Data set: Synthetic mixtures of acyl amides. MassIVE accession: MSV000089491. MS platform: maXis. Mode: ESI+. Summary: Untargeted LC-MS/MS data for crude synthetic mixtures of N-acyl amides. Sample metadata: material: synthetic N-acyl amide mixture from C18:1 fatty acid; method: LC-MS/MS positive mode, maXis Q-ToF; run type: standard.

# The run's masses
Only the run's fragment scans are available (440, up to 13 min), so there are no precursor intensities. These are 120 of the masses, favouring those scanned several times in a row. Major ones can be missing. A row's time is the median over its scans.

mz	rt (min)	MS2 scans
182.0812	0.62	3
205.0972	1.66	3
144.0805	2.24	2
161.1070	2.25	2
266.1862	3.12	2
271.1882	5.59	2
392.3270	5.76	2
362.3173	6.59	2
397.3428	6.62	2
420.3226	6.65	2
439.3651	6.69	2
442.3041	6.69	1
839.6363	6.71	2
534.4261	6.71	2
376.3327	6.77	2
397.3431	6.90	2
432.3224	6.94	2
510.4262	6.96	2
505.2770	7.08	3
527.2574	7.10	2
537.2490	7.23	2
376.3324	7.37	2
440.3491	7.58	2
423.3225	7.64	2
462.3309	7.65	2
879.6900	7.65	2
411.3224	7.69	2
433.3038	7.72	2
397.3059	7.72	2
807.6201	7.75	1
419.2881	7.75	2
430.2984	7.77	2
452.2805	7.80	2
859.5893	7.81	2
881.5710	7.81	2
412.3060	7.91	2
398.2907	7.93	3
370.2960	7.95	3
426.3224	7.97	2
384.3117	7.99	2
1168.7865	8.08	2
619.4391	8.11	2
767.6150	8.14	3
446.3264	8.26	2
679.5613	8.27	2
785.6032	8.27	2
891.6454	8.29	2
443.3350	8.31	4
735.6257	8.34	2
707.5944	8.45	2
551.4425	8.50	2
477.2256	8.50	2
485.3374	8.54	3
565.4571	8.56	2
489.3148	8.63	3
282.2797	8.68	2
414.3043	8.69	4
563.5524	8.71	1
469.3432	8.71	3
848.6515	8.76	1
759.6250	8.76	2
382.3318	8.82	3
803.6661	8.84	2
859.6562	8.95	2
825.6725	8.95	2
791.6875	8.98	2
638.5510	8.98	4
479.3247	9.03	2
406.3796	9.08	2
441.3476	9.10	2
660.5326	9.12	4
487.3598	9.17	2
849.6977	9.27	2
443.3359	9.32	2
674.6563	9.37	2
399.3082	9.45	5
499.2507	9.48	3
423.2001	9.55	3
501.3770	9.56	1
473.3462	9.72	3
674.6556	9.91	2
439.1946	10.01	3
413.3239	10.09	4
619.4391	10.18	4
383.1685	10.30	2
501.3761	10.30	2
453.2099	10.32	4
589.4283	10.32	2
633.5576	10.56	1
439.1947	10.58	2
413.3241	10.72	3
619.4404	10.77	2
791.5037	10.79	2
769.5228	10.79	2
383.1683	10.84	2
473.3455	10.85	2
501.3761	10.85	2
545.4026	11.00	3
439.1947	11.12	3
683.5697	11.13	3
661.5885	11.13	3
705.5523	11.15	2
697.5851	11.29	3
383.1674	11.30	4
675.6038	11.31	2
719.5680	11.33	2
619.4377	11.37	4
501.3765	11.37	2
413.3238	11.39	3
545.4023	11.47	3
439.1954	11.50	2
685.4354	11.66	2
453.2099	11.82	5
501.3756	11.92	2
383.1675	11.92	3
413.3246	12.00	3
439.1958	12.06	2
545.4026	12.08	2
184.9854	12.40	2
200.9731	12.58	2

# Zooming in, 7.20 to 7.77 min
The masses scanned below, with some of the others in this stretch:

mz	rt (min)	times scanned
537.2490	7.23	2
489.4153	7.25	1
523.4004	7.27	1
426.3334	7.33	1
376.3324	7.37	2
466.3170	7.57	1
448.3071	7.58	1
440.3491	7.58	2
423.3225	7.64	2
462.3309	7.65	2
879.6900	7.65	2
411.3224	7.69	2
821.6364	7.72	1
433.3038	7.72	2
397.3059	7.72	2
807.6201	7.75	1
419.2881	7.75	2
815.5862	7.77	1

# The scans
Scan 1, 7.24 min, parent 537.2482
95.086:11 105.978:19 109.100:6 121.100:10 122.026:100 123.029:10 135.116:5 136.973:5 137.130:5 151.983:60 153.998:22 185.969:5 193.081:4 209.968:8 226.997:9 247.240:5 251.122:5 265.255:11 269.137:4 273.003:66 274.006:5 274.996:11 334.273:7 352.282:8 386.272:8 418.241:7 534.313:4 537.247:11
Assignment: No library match. No formula scored well. Low-mass fragments fit 135.116 C10H15+, 95.086 C7H11+.

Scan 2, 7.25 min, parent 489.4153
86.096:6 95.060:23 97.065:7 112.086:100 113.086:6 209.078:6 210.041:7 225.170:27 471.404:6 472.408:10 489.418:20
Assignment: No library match. Candidate ion formulas, none certain: C29H53N4O2+, score 0.10. Low-mass fragments fit 112.086 C5H10N3+, 97.065 C6H9O+, 95.060 C5H7N2+, 86.096 C5H12N+.

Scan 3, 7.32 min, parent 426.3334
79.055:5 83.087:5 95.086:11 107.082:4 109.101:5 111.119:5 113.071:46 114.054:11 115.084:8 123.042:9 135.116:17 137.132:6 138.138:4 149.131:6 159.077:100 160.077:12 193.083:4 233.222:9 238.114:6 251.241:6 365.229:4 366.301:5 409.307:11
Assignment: Tentatively the lipid FA 17:1 amide of citrulline (C23H43N3O4, [M+H]+). Confidence 0.62.
Peak formulas, by exact mass:
409.307 C23H41N2O4+ loss of NH3
366.301 C22H40NO3+ loss of CH4N2O
233.222 C12H29N2O2+
159.077 C6H11N2O3+
137.132 C10H17+
135.116 C10H15+
114.054 C5H8NO2+
113.071 C5H9N2O+
109.101 C8H13+
95.086 C7H11+
79.055 C6H7+

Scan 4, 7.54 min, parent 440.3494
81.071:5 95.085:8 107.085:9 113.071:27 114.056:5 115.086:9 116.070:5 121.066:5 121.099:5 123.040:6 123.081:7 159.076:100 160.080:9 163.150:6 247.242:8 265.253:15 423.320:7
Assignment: [M+H]+ of FA 18:1 amide of citrulline, C24H45N3O4; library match, given at the level the spectrum supports. Compound class: N-acyl amide.
Peak formulas, by exact mass:
423.320 C24H43N2O4+ loss of NH3
265.253 C18H33O+
247.242 C18H31+
159.076 C6H11N2O3+
116.070 C5H10NO2+
115.086 C5H11N2O+
113.071 C5H9N2O+
107.085 C8H11+
95.085 C7H11+
81.071 C6H9+

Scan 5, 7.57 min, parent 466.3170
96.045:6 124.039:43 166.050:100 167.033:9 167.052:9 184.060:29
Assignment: Ion formula probably C26H44NO6+. Confidence 0.72.
Peak formulas, by exact mass:
184.060 C8H10NO4+
167.033 C8H7O4+
166.050 C8H8NO3+
124.039 C6H6NO2+
96.045 C5H6NO+

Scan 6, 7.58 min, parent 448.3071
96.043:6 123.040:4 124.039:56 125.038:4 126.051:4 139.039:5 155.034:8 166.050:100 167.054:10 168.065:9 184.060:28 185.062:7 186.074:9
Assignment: Ion formula probably C26H42NO5+. Confidence 0.71.
Peak formulas, by exact mass:
184.060 C8H10NO4+
168.065 C8H10NO3+
166.050 C8H8NO3+
155.034 C7H7O4+
139.039 C7H7O3+
124.039 C6H6NO2+
96.043 C5H6NO+

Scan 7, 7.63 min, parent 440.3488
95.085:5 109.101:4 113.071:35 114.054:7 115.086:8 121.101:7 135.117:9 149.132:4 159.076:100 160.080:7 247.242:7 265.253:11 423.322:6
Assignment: [M+H]+ of FA 18:1 amide of citrulline, C24H45N3O4; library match, given at the level the spectrum supports. Class: N-acyl amide.
Peak formulas, by exact mass:
423.322 C24H43N2O4+ loss of NH3
265.253 C18H33O+
247.242 C18H31+
159.076 C6H11N2O3+
149.132 C11H17+
135.117 C10H15+
121.101 C9H13+
115.086 C5H11N2O+
114.054 C5H8NO2+
113.071 C5H9N2O+
109.101 C8H13+
95.085 C7H11+

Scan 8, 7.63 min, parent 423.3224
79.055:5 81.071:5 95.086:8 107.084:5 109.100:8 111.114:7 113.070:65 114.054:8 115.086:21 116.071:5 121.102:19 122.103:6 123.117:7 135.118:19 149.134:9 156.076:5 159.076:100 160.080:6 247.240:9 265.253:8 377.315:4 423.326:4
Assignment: Comes out with scan 4, and the two masses fit one molecule, C24H45N3O4, as [M+H]+ there and [M+H-NH3]+ here. So this ion is probably C24H43N2O4+.
Peak formulas, by exact mass:
377.315 C23H41N2O2+ loss of CH2O2
265.253 C18H33O+
159.076 C6H11N2O3+
123.117 C9H15+
121.102 C9H13+
116.071 C5H10NO2+
115.086 C5H11N2O+
114.054 C5H8NO2+
113.070 C5H9N2O+
109.100 C8H13+
95.086 C7H11+
81.071 C6H9+

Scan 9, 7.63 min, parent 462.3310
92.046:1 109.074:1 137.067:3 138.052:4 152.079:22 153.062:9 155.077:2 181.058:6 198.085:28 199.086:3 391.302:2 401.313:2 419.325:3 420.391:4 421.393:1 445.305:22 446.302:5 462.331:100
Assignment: Appears at about the same time as scan 4, and together they fit one molecule, C24H45N3O4, as [M+H]+ there and [M+Na]+ here. Likely the lipid FA 18:1 amide of citrulline (C24H45N3O4, [M+Na]+). Confidence 0.76.
Peak formulas, by exact mass:
462.331 precursor
445.305 C24H42N2NaO4+ loss of NH3
419.325 C23H44N2NaO3+ loss of HNCO
401.313 C23H42N2NaO2+ loss of CH3NO2
198.085 C6H13N3NaO3+
181.058 C6H10N2NaO3+
153.062 C5H10N2NaO2+
152.079 C5H11N3NaO+
138.052 C5H9NNaO2+
137.067 C5H10N2NaO+
109.074 C4H10N2Na+
92.046 C4H7NNa+

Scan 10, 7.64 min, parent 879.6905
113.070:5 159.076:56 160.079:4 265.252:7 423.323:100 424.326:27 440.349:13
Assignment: Appears at about the same time as scan 4, and the two masses fit one molecule, C24H45N3O4, as [M+H]+ there and [2M+H]+ here. Tentatively the lipid FA 18:1 amide of citrulline (C24H45N3O4, [2M+H]+). Another ion of the same compound would help confirm this. Confidence 0.59.
Peak formulas, by exact mass:
265.252 C18H33O+
159.076 C6H11N2O3+
113.070 C5H9N2O+

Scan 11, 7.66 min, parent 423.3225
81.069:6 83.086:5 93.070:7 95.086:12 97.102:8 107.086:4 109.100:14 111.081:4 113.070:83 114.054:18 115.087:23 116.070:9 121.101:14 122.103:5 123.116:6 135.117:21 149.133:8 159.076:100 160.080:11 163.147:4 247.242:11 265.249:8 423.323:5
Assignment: Elutes with scan 4, and the two masses fit one molecule, C24H45N3O4, as [M+H]+ there and [M+H-NH3]+ here. So this ion is probably C24H43N2O4+.
Peak formulas, by exact mass:
423.323 precursor
247.242 C18H31+
163.147 C12H19+
159.076 C6H11N2O3+
135.117 C10H15+
123.116 C9H15+
121.101 C9H13+
116.070 C5H10NO2+
115.087 C5H11N2O+
114.054 C5H8NO2+
113.070 C5H9N2O+
111.081 C7H11O+
109.100 C8H13+
107.086 C8H11+
97.102 C7H13+
95.086 C7H11+
93.070 C7H9+
83.086 C6H11+
81.069 C6H9+

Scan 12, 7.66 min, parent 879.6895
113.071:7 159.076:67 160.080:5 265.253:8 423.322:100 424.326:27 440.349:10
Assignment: Elutes with scan 4, and the two masses fit one molecule, C24H45N3O4, as [M+H]+ there and [2M+H]+ here. Tentatively the lipid FA 18:1 amide of citrulline (C24H45N3O4, [2M+H]+). Another ion of the same compound would help confirm this. Confidence 0.62.
Peak formulas, by exact mass:
265.253 C18H33O+
159.076 C6H11N2O3+
113.071 C5H9N2O+

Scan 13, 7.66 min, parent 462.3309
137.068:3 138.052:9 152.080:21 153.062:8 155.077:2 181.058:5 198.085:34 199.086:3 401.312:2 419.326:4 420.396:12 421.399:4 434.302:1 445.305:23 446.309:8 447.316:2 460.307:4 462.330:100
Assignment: Elutes with scan 4, and the two masses fit one molecule, C24H45N3O4, as [M+H]+ there and [M+Na]+ here. Likely the lipid FA 18:1 amide of citrulline (C24H45N3O4, [M+Na]+). Confidence 0.75.
Peak formulas, by exact mass:
462.330 precursor
445.305 C24H42N2NaO4+ loss of NH3
401.312 C23H42N2NaO2+ loss of CH3NO2
198.085 C6H13N3NaO3+
181.058 C6H10N2NaO3+
153.062 C5H10N2NaO2+
152.080 C5H11N3NaO+
138.052 C5H9NNaO2+
137.068 C5H10N2NaO+

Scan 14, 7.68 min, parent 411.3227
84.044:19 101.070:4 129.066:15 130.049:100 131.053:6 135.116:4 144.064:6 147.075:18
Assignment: Ion formula C23H43N2O4+; adduct and structure open. Confidence 1.00. Class: Carboxylic acids and derivatives.
Peak formulas, by exact mass:
147.075 C5H11N2O3+
135.116 C10H15+
130.049 C5H8NO3+
129.066 C5H9N2O2+
101.070 C4H9N2O+
84.044 C4H6NO+

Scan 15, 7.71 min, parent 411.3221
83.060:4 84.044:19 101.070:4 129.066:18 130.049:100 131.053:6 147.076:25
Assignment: Ion formula C23H43N2O4+; adduct and structure open. Confidence 1.00. Class: Carboxylic acids and derivatives.
Peak formulas, by exact mass:
147.076 C5H11N2O3+
130.049 C5H8NO3+
129.066 C5H9N2O2+
101.070 C4H9N2O+
84.044 C4H6NO+
83.060 C4H7N2+

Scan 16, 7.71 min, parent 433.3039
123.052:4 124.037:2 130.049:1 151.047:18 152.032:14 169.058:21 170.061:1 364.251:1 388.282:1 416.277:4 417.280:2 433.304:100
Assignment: Likely the lipid FA 18:1 amide of glutamine (C23H42N2O4, [M+Na]+). Confidence 0.74.
Peak formulas, by exact mass:
433.304 precursor
416.277 C23H39NNaO4+ loss of NH3
388.282 C22H39NNaO3+ loss of CH3NO
169.058 C5H10N2NaO3+
152.032 C5H7NNaO3+
151.047 C5H8N2NaO2+
130.049 C5H8NO3+
124.037 C4H7NNaO2+
123.052 C4H8N2NaO+

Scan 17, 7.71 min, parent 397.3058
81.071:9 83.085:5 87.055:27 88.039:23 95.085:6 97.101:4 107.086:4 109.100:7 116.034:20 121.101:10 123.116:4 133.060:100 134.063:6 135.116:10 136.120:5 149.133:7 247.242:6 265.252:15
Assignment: Likely formula C22H40N2O4 ([M+H]+, ion C22H41N2O4+). Confidence 0.98. Class: Carboxylic acids and derivatives.
Peak formulas, by exact mass:
265.252 C18H33O+
247.242 C18H31+
135.116 C10H15+
133.060 C4H9N2O3+
123.116 C9H15+
121.101 C9H13+
116.034 C4H6NO3+
109.100 C8H13+
107.086 C8H11+
97.101 C7H13+
95.085 C7H11+
88.039 C3H6NO2+
87.055 C3H7N2O+
83.085 C6H11+
81.071 C6H9+

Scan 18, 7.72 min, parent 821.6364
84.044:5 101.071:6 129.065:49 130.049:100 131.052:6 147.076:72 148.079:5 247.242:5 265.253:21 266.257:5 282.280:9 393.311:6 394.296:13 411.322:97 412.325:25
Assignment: Elutes with scan 16, and the two masses fit one molecule, C23H42N2O4, as [M+Na]+ there and [2M+H]+ here. Tentatively the lipid FA 18:1 amide of glutamine (C23H42N2O4, [2M+H]+). Another ion of the same compound would help confirm this. Confidence 0.63.
Peak formulas, by exact mass:
411.322 C23H43N2O4+
394.296 C26H38N2O+•
393.311 C23H41N2O3+
265.253 C18H33O+
247.242 C18H31+
147.076 C5H11N2O3+
130.049 C5H8NO3+
129.065 C5H9N2O2+
101.071 C4H9N2O+
84.044 C4H6NO+

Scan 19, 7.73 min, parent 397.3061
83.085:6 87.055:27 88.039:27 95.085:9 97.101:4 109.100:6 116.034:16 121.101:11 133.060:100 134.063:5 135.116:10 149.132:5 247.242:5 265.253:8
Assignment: C22H40N2O4, seen as [M+H]+: FA 18:1 amide of asparagine. (N-acyl amide).
Peak formulas, by exact mass:
265.253 C18H33O+
247.242 C18H31+
149.132 C11H17+
135.116 C10H15+
133.060 C4H9N2O3+
121.101 C9H13+
116.034 C4H6NO3+
109.100 C8H13+
97.101 C7H13+
95.085 C7H11+
88.039 C3H6NO2+
87.055 C3H7N2O+
83.085 C6H11+

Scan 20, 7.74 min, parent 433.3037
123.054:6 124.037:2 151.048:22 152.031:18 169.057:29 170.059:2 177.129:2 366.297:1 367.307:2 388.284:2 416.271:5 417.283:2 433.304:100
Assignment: Likely formula C23H42N2O4 ([M+Na]+, ion C23H42N2NaO4+). Confidence 0.92. Class: Carboxylic acids and derivatives. Another ion of the same compound would help confirm this.
Peak formulas, by exact mass:
433.304 precursor
366.297 C20H41NNaO3+ loss of C3HNO
169.057 C5H10N2NaO3+
152.031 C5H7NNaO3+
151.048 C5H8N2NaO2+
124.037 C4H7NNaO2+
123.054 C4H8N2NaO+

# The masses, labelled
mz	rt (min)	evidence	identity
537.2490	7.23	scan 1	no label
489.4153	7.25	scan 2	no label
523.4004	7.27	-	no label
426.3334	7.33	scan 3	tentatively FA 17:1 amide of citrulline, C23H43N3O4 [M+H]+
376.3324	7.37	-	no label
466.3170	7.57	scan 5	tentatively C26H44NO6+
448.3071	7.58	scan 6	tentatively C26H42NO5+
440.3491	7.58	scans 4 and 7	putatively FA 18:1 amide of citrulline, C24H45N3O4 [M+H]+
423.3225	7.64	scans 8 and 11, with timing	probably [M+H-NH3]+ of the molecule that gives 440.3491 (putatively FA 18:1 amide of citrulline)
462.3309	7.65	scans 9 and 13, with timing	probably [M+Na]+ of the molecule that gives 440.3491 (putatively FA 18:1 amide of citrulline)
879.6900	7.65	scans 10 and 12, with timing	probably [2M+H]+ of the molecule that gives 440.3491 (putatively FA 18:1 amide of citrulline)
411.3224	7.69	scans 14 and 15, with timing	probably [M+H]+ of the molecule that gives 433.3038 (likely FA 18:1 amide of glutamine)
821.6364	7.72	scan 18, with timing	probably [2M+H]+ of the molecule that gives 433.3038 (likely FA 18:1 amide of glutamine)
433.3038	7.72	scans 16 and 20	likely FA 18:1 amide of glutamine, C23H42N2O4 [M+Na]+
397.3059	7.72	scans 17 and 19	putatively FA 18:1 amide of asparagine, C22H40N2O4 [M+H]+
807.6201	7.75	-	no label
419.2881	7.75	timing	probably [M+Na]+ of the molecule that gives 397.3059 (putatively FA 18:1 amide of asparagine)
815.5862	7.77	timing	probably [2M+Na]+ of the molecule that gives 397.3059 (putatively FA 18:1 amide of asparagine)

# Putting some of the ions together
- At 7.58 min, 4 masses probably come from one molecule, putatively FA 18:1 amide of citrulline (C24H45N3O4): 440.3491 [M+H]+, 462.3309 [M+Na]+, 879.6900 [2M+H]+ and 423.3225 [M+H-NH3]+.
- At 7.72 min, 3 masses probably come from one molecule, likely FA 18:1 amide of glutamine (C23H42N2O4): 433.3038 [M+Na]+, 411.3224 [M+H]+ and 821.6364 [2M+H]+.
- At 7.72 min, 3 masses probably come from one molecule, putatively FA 18:1 amide of asparagine (C22H40N2O4): 397.3059 [M+H]+, 419.2881 [M+Na]+ and 815.5862 [2M+Na]+.